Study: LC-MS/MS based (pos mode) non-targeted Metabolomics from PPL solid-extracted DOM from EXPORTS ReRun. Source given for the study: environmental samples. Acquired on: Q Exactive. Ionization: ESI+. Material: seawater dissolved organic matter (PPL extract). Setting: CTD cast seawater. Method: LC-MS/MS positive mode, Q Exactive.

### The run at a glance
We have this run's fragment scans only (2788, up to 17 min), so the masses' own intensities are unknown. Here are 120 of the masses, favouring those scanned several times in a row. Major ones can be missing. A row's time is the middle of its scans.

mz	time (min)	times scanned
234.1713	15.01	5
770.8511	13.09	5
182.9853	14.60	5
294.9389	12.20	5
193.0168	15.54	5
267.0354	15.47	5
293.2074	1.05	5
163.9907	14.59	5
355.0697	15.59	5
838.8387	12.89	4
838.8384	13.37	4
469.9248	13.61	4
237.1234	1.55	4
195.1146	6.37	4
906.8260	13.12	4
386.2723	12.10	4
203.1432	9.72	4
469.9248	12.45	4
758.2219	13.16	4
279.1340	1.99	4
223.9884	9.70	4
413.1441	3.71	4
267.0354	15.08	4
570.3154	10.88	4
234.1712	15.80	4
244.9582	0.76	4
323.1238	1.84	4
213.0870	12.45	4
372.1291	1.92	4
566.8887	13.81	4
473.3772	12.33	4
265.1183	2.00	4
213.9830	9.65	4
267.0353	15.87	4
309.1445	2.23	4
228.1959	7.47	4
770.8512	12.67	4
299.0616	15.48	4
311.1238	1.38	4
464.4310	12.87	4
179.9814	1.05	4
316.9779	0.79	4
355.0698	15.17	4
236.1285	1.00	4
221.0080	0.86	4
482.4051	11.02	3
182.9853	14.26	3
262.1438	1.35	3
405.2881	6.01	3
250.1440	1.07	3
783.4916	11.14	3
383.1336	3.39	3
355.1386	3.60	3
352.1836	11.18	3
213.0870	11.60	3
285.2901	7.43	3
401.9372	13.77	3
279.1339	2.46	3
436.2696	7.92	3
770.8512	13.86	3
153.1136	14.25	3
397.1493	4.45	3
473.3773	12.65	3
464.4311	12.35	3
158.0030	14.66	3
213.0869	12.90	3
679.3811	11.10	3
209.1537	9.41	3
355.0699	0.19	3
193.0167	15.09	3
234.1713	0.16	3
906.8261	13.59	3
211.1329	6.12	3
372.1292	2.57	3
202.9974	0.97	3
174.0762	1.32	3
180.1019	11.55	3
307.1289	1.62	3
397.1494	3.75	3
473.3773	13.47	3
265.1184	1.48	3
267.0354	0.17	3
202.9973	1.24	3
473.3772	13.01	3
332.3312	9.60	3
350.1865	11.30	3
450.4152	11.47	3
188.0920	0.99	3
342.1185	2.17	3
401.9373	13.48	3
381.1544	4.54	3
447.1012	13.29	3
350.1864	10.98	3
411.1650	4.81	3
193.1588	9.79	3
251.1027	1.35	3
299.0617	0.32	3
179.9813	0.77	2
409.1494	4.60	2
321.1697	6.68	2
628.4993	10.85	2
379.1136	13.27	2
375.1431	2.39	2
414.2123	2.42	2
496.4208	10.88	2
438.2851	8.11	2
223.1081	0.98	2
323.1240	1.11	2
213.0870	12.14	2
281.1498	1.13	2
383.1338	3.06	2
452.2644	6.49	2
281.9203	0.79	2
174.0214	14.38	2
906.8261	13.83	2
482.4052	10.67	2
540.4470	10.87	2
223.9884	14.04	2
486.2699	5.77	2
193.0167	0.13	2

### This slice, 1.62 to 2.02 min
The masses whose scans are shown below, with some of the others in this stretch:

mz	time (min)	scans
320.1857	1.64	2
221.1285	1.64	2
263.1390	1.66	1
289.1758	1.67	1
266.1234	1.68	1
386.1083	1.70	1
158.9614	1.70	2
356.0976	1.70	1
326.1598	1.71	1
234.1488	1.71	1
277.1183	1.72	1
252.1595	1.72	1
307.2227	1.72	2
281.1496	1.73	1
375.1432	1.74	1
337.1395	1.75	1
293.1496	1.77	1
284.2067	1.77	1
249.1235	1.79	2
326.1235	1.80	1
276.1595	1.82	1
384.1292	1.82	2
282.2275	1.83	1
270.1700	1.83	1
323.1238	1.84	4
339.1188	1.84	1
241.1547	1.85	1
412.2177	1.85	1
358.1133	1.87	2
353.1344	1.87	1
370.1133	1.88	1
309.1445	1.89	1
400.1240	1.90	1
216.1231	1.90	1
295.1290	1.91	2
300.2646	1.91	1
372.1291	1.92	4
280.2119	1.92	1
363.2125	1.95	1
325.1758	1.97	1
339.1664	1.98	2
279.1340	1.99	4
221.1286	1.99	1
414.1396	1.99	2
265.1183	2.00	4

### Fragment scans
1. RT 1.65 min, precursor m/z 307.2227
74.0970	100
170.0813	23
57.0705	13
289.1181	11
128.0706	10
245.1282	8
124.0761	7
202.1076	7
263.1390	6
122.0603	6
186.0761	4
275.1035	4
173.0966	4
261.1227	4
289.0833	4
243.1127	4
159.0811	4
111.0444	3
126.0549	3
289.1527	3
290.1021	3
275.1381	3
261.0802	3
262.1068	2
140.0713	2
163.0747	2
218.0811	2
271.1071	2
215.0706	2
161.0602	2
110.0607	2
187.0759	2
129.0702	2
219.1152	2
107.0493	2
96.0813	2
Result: Small ions: 74.0970 C4H12N+, 57.0705 C4H9+. Candidate ion formulas, none certain: C14H31N2O5+, score 0.14.

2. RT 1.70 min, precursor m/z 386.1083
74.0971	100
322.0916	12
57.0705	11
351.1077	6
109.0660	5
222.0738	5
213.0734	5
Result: Small ions: 74.0971 C4H12N+, 57.0705 C4H9+.

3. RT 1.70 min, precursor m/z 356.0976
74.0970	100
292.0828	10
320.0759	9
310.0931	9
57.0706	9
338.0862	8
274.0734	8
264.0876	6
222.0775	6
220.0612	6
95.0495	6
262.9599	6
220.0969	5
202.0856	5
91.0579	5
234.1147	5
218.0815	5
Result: Likely formula C15H17NO9 ([M+H]+, ion C15H18NO9+). (p = 0.73).
Peaks:
- 310.0931 = C14H16NO7+ loss of CH2O2
- 292.0828 = C14H14NO6+ loss of CH2O2 + H2O
- 264.0876 = C13H14NO5+ loss of C2H4O4
- 222.0775 = C11H12NO4+ loss of C4H6O5
- 220.0969 = C12H14NO3+ loss of C3H4O6
- 220.0612 = C11H10NO4+ loss of C4H8O5
- 218.0815 = C12H12NO3+ loss of C3H6O6
- 95.0495 = C6H7O+
- 74.0970 = C4H12N+
- 57.0706 = C4H9+

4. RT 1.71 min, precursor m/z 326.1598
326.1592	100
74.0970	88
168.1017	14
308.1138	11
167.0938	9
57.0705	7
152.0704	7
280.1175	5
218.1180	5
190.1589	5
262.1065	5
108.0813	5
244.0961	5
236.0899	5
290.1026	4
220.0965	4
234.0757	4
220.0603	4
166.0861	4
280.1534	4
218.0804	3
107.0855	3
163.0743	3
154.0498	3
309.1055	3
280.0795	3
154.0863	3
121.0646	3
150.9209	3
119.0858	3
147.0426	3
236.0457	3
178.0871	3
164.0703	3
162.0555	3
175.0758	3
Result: Candidate ion formulas, none certain: C16H24NO6+, score 0.64. The first would be C16H23NO6 as [M+H]+. Assuming C16H24NO6+: assigned product ions: 220.0965 C12H14NO3+, 218.1180 C13H16NO2+, 190.1589 C13H20N+, 168.1017 C9H14NO2+, 166.0861 C9H12NO2+, 152.0704 C8H10NO2+, 108.0813 C7H10N+, 74.0970 C4H12N+, 57.0705 C4H9+.

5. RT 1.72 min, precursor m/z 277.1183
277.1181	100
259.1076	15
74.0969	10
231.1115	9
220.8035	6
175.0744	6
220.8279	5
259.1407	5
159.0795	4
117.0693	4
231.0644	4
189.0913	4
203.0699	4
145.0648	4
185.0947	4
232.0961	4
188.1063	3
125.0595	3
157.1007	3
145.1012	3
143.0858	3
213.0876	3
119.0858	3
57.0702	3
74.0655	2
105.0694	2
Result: Likely formula C14H16N2O4 ([M+H]+, ion C14H17N2O4+). (p = 0.86).
Structure candidates for C14H16N2O4 [M+H]+, most likely first:
- O=C(O)CCC1NC(=O)N(CCc2ccccc2)C1=O (0.14)
- CC12CCC3(CC1=CC=C(C(=O)O)C2)NC(=O)NC3=O (0.05)
- something else (0.81)
Peaks:
- 277.1181 = C14H17N2O4+ (precursor)
- 259.1076 = C14H15N2O3+ loss of H2O
- 213.0876 = C9H13N2O4+ loss of C5H4
- 203.0699 = C12H11O3+ loss of C2H6N2O
- 189.0913 = C12H13O2+ loss of C2H4N2O2
- 157.1007 = C12H13+ loss of C2H4N2O4
- 145.1012 = C11H13+ loss of C3H4N2O4
- 145.0648 = C10H9O+ loss of C4H8N2O3
- 143.0858 = C11H11+ loss of C3H6N2O4
- 125.0595 = C7H9O2+ loss of C7H8N2O2
- 119.0858 = C9H11+ loss of C5H6N2O4
- 117.0693 = C9H9+ loss of C5H8N2O4
- 105.0694 = C8H9+ loss of C6H8N2O4
- 74.0969 = C4H12N+
- 57.0702 = C4H9+

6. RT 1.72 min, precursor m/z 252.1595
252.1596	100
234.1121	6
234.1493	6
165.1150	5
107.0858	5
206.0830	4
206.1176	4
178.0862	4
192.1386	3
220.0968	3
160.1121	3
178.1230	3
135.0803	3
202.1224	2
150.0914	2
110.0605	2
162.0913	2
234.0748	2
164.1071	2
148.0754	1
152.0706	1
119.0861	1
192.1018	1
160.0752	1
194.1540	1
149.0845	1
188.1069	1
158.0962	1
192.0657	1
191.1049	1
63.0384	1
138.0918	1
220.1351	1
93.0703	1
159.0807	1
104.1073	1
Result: Composition C14H22NO3+; not identified further. (p = 0.99).
Peaks:
- 252.1596 = C14H22NO3+ (precursor)
- 234.1493 = C14H20NO2+ loss of H2O
- 206.1176 = C12H16NO2+ loss of C2H6O
- 202.1224 = C13H16NO+
- 194.1540 = C12H20NO+ loss of C2H2O2
- 192.1386 = C12H18NO+ loss of C2H4O2
- 192.1018 = C11H14NO2+ loss of C3H8O
- 188.1069 = C12H14NO+
- 178.1230 = C11H16NO+ loss of C3H6O2
- 178.0862 = C10H12NO2+ loss of C4H10O
- 165.1150 = C10H15NO+•
- 164.1071 = C10H14NO+ loss of C4H8O2
- 162.0913 = C10H12NO+ loss of C4H10O2
- 160.1121 = C11H14N+ loss of C3H8O3
- 159.0807 = C11H11O+
- 158.0962 = C11H12N+
- 152.0706 = C8H10NO2+ loss of C6H12O
- 150.0914 = C9H12NO+ loss of C5H10O2
- 149.0845 = C9H11NO+•
- 148.0754 = C9H10NO+ loss of C5H12O2
- 138.0918 = C8H12NO+ loss of C6H10O2
- 135.0803 = C9H11O+ loss of C5H11NO2
- 119.0861 = C9H11+ loss of C5H11NO3
- 110.0605 = C6H8NO+ loss of C8H14O2
- 107.0858 = C8H11+ loss of C6H11NO3
- 104.1073 = C5H14NO+ loss of C9H8O2
- 93.0703 = C7H9+ loss of C7H13NO3

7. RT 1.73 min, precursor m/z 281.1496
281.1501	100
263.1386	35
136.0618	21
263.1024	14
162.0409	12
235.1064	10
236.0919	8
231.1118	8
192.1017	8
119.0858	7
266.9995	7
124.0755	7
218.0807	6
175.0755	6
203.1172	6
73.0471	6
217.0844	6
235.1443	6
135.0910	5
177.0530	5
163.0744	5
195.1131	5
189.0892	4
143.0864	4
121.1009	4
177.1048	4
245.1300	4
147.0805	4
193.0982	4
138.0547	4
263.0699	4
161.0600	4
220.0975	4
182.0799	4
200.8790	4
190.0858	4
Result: Tentative composition C14H21N2O4+. This scan alone may not settle the call.

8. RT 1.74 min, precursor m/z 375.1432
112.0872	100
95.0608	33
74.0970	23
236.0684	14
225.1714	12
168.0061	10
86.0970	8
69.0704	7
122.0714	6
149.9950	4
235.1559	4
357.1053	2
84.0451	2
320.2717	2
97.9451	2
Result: Small ions: 122.0714 C6H8N3+, 112.0872 C5H10N3+, 95.0608 C5H7N2+, 86.0970 C5H12N+, 74.0970 C4H12N+, 69.0704 C5H9+.

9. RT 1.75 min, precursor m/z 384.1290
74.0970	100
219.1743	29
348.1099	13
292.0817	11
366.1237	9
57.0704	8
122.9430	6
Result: Tentative composition C17H22NO9+. This scan alone may not settle the call. (p = 0.85).
Peaks:
- 292.0817 = C14H14NO6+ loss of C3H8O3
- 74.0970 = C4H12N+
- 57.0704 = C4H9+

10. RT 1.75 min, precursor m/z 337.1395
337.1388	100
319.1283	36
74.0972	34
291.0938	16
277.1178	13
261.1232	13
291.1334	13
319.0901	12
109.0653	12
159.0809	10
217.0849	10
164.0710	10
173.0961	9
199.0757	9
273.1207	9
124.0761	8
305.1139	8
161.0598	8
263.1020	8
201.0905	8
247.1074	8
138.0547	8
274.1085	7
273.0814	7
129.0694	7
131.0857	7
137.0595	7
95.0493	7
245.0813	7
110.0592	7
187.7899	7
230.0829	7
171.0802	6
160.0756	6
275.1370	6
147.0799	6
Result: Likely formula C16H20N2O6 ([M+H]+, ion C16H21N2O6+). (p = 0.80).
Peaks:
- 337.1388 = C16H21N2O6+ (precursor)
- 305.1139 = C15H17N2O5+ loss of CH4O
- 274.1085 = C15H16NO4+ loss of CH5NO2
- 273.1207 = C12H19NO6+•
- 261.1232 = C14H17N2O3+ loss of C2H4O3
- 247.1074 = C13H15N2O3+ loss of C3H6O3
- 245.0813 = C14H13O4+ loss of C2H8N2O2
- 199.0757 = C13H11O2+ loss of C3H10N2O4
- 173.0961 = C12H13O+ loss of C4H8N2O5
- 171.0802 = C12H11O+ loss of C4H10N2O5
- 164.0710 = C9H10NO2+ loss of C7H11NO4
- 161.0598 = C10H9O2+ loss of C6H12N2O4
- 160.0756 = C10H10NO+ loss of C6H11NO5
- 159.0809 = C11H11O+ loss of C5H10N2O5
- 147.0799 = C10H11O+ loss of C6H10N2O5
- 138.0547 = C7H8NO2+ loss of C9H13NO4
- 137.0595 = C8H9O2+
- 131.0857 = C10H11+
- 129.0694 = C10H9+
- 124.0761 = C7H10NO+
- 109.0653 = C7H9O+
- 95.0493 = C6H7O+
- 74.0972 = C4H12N+

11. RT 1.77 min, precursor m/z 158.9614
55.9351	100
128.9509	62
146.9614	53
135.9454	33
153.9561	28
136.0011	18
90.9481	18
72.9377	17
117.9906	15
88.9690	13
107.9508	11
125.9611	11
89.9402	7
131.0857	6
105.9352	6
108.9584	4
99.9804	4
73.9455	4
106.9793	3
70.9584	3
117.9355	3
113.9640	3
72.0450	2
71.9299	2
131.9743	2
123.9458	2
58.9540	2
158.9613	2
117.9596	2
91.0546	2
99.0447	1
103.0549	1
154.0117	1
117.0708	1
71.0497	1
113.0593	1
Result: Likely salt cluster ion. (p = 0.80)

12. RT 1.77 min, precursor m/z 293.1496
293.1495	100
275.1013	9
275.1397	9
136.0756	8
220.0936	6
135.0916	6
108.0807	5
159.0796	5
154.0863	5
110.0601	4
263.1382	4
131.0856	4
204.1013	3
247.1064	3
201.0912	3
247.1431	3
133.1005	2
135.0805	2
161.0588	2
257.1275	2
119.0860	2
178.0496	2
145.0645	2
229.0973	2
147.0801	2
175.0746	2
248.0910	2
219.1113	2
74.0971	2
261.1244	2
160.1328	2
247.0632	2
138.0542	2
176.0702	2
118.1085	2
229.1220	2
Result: Tentative composition C15H21N2O4+. (p = 0.60).
Peaks:
- 293.1495 = C15H21N2O4+ (precursor)
- 275.1397 = C15H19N2O3+ loss of H2O
- 261.1244 = C14H17N2O3+ loss of CH4O
- 229.0973 = C13H13N2O2+
- 201.0912 = C13H13O2+ loss of C2H8N2O2
- 178.0496 = C9H8NO3+ loss of C6H13NO
- 176.0702 = C10H10NO2+ loss of C5H11NO2
- 154.0863 = C8H12NO2+ loss of C7H9NO2
- 147.0801 = C10H11O+ loss of C5H10N2O3
- 145.0645 = C10H9O+ loss of C5H12N2O3
- 136.0756 = C8H10NO+ loss of C7H11NO3
- 135.0916 = C8H11N2+ loss of C7H10O4
- 135.0805 = C9H11O+ loss of C6H10N2O3
- 131.0856 = C10H11+ loss of C5H10N2O4
- 119.0860 = C9H11+ loss of C6H10N2O4
- 110.0601 = C6H8NO+ loss of C9H13NO3
- 108.0807 = C7H10N+ loss of C8H11NO4
- 74.0971 = C4H12N+

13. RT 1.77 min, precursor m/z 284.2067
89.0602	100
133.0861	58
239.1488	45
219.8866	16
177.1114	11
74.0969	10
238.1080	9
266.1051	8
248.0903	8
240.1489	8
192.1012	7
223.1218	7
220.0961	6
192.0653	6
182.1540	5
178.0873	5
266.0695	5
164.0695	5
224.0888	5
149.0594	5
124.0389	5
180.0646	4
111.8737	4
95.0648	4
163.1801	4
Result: Likely formula C12H26O6 ([M+NH4]+, ion C12H30NO6+). (p = 0.88). Class: Organooxygen compounds.
Structure candidates for C12H26O6 [M+NH4]+, most likely first:
- 3,6,9,12,15-Pentaoxaheptadecan-1-ol, CCOCCOCCOCCOCCOCCO (0.41)
- something else (0.59)
Peaks:
- 239.1488 = C10H23O6+ loss of C2H7N
- 182.1540 = C11H20NO+
- 133.0861 = C6H13O3+
- 89.0602 = C4H9O2+

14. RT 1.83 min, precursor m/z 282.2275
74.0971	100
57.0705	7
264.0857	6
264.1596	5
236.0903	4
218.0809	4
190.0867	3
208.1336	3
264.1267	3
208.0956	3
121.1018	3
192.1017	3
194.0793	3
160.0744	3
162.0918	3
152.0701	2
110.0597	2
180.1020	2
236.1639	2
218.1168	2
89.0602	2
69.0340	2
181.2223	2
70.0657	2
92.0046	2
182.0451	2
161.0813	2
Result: Small ions: 74.0971 C4H12N+, 57.0705 C4H9+.

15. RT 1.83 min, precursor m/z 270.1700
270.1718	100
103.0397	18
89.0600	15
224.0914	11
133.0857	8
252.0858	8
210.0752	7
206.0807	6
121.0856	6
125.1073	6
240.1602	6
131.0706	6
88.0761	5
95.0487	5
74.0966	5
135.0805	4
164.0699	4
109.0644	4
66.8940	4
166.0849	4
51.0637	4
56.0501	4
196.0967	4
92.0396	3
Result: Tentative composition C14H24NO4+. (p = 0.63).
Peaks:
- 270.1718 = C14H24NO4+ (precursor)
- 240.1602 = C13H22NO3+ loss of CH2O
- 196.0967 = C10H14NO3+ loss of C4H10O
- 135.0805 = C9H11O+ loss of C5H13NO3
- 131.0706 = C6H11O3+ loss of C8H13NO
- 121.0856 = C5H13O3+ loss of C9H11NO
- 109.0644 = C7H9O+ loss of C7H15NO3
- 103.0397 = C4H7O3+ loss of C10H17NO
- 95.0487 = C6H7O+ loss of C8H17NO3
- 88.0761 = C4H10NO+ loss of C10H14O3
- 74.0966 = C4H12N+ loss of C10H12O4
- 56.0501 = C3H6N+

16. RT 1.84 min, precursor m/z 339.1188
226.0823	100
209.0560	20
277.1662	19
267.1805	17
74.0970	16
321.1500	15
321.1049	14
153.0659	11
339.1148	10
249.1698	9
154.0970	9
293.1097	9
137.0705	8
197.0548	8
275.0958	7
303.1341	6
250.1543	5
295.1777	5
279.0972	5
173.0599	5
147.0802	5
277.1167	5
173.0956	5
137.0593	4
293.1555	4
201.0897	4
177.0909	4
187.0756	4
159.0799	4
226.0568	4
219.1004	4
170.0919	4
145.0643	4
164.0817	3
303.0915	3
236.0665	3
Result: Composition C15H19N2O7+; not identified further. This scan alone may not settle the call.

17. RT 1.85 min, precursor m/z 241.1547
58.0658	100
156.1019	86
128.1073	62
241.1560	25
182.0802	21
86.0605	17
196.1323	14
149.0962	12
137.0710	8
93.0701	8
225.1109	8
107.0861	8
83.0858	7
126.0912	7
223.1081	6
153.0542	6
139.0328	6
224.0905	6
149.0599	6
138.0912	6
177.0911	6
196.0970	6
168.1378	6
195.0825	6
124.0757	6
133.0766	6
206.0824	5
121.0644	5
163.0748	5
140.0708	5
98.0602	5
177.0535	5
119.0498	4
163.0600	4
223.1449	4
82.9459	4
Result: Likely formula C12H20N2O3 ([M+H]+, ion C12H21N2O3+). (p = 0.75).
Peaks:
- 241.1560 = C12H21N2O3+ (precursor)
- 196.0970 = C10H14NO3+ loss of C2H7N
- 177.0911 = C11H13O2+
- 168.1378 = C10H18NO+ loss of C2H3NO2
- 163.0748 = C10H11O2+
- 156.1019 = C8H14NO2+ loss of C4H7NO
- 153.0542 = C8H9O3+ loss of C4H12N2
- 149.0962 = C10H13O+ loss of C2H8N2O2
- 149.0599 = C9H9O2+
- 140.0708 = C7H10NO2+ loss of C5H11NO
- 138.0912 = C8H12NO+ loss of C4H9NO2
- 137.0710 = C7H9N2O+ loss of C5H12O2
- 128.1073 = C7H14NO+ loss of C5H7NO2
- 126.0912 = C7H12NO+ loss of C5H9NO2
- 124.0757 = C7H10NO+ loss of C5H11NO2
- 121.0644 = C8H9O+ loss of C4H12N2O2
- 119.0498 = C8H7O+
- 107.0861 = C8H11+ loss of C4H10N2O3
- 98.0602 = C5H8NO+ loss of C7H13NO2
- 93.0701 = C7H9+ loss of C5H12N2O3
- 86.0605 = C4H8NO+ loss of C8H13NO2
- 83.0858 = C6H11+ loss of C6H10N2O3
- 58.0658 = C3H8N+ loss of C9H13NO3

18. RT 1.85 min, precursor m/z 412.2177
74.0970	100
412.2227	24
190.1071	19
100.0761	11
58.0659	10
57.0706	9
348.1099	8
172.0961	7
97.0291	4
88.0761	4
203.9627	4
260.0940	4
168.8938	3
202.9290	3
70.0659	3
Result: Small ions: 100.0761 C5H10NO+, 74.0970 C4H12N+. Candidate ion formulas, none certain: C17H34NO10+, score 0.31.

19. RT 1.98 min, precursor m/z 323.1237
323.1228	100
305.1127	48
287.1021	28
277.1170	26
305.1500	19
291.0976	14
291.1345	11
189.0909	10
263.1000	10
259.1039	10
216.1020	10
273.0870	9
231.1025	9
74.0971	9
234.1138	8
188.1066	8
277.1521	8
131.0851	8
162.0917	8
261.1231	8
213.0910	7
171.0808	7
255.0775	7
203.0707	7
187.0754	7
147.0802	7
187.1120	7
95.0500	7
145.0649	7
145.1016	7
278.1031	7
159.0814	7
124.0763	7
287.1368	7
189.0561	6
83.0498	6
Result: Likely formula C15H18N2O6 ([M+H]+, ion C15H19N2O6+). This scan alone may not settle the call. (p = 0.77).
Peaks:
- 323.1228 = C15H19N2O6+ (precursor)
- 291.0976 = C14H15N2O5+ loss of CH4O
- 278.1031 = C14H16NO5+ loss of CH3NO
- 273.0870 = C14H13N2O4+
- 261.1231 = C14H17N2O3+ loss of CH2O3
- 255.0775 = C14H11N2O3+
- 234.1138 = C13H16NO3+ loss of C2H3NO3
- 231.1025 = C14H15O3+ loss of CH4N2O3
- 216.1020 = C13H14NO2+ loss of C2H5NO4
- 213.0910 = C14H13O2+ loss of CH6N2O4
- 203.0707 = C12H11O3+ loss of C3H8N2O3
- 189.0909 = C12H13O2+ loss of C3H6N2O4
- 189.0561 = C11H9O3+ loss of C4H10N2O3
- 188.1066 = C12H14NO+ loss of C3H5NO5
- 187.1120 = C13H15O+ loss of C2H4N2O5
- 187.0754 = C12H11O2+ loss of C3H8N2O4
- 171.0808 = C12H11O+ loss of C3H8N2O5
- 162.0917 = C10H12NO+ loss of C5H7NO5
- 159.0814 = C11H11O+ loss of C4H8N2O5
- 147.0802 = C10H11O+ loss of C5H8N2O5
- 145.1016 = C11H13+ loss of C4H6N2O6
- 145.0649 = C10H9O+ loss of C5H10N2O5
- 131.0851 = C10H11+ loss of C5H8N2O6
- 124.0763 = C7H10NO+ loss of C8H9NO5
- 95.0500 = C6H7O+
- 83.0498 = C5H7O+
- 74.0971 = C4H12N+

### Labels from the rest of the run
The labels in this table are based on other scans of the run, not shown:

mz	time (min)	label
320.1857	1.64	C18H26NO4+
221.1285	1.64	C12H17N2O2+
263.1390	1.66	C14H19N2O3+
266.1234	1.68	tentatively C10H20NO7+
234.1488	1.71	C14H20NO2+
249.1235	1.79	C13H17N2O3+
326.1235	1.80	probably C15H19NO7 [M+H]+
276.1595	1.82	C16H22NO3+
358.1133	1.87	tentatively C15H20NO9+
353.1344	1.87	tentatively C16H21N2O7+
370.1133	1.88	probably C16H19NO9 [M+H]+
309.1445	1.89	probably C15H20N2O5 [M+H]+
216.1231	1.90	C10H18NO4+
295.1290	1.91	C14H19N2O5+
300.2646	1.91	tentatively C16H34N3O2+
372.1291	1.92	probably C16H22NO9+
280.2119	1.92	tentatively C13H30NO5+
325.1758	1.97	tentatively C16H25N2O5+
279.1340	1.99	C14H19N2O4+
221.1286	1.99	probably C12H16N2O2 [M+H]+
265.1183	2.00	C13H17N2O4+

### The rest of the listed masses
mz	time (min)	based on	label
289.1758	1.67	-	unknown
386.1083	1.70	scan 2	unknown
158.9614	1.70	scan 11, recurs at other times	probably a salt cluster ion (perhaps background, or a peak's tail)
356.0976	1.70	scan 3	probably C15H17NO9 [M+H]+
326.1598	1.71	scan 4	unknown
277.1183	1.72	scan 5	probably C14H16N2O4 [M+H]+
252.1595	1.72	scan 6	C14H22NO3+
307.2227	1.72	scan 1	unknown
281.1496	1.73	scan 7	tentatively C14H21N2O4+
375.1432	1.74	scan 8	unknown
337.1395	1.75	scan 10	probably C16H20N2O6 [M+H]+
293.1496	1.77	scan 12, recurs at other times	tentatively C15H21N2O4+ (perhaps background, or a peak's tail)
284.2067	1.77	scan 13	probably C12H26O6 [M+NH4]+
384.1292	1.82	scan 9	tentatively C17H22NO9+
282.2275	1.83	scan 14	unknown
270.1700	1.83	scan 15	tentatively C14H24NO4+
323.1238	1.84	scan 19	probably C15H18N2O6 [M+H]+
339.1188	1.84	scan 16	probably C15H19N2O7+
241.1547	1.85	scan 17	probably C12H20N2O3 [M+H]+
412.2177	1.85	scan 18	unknown
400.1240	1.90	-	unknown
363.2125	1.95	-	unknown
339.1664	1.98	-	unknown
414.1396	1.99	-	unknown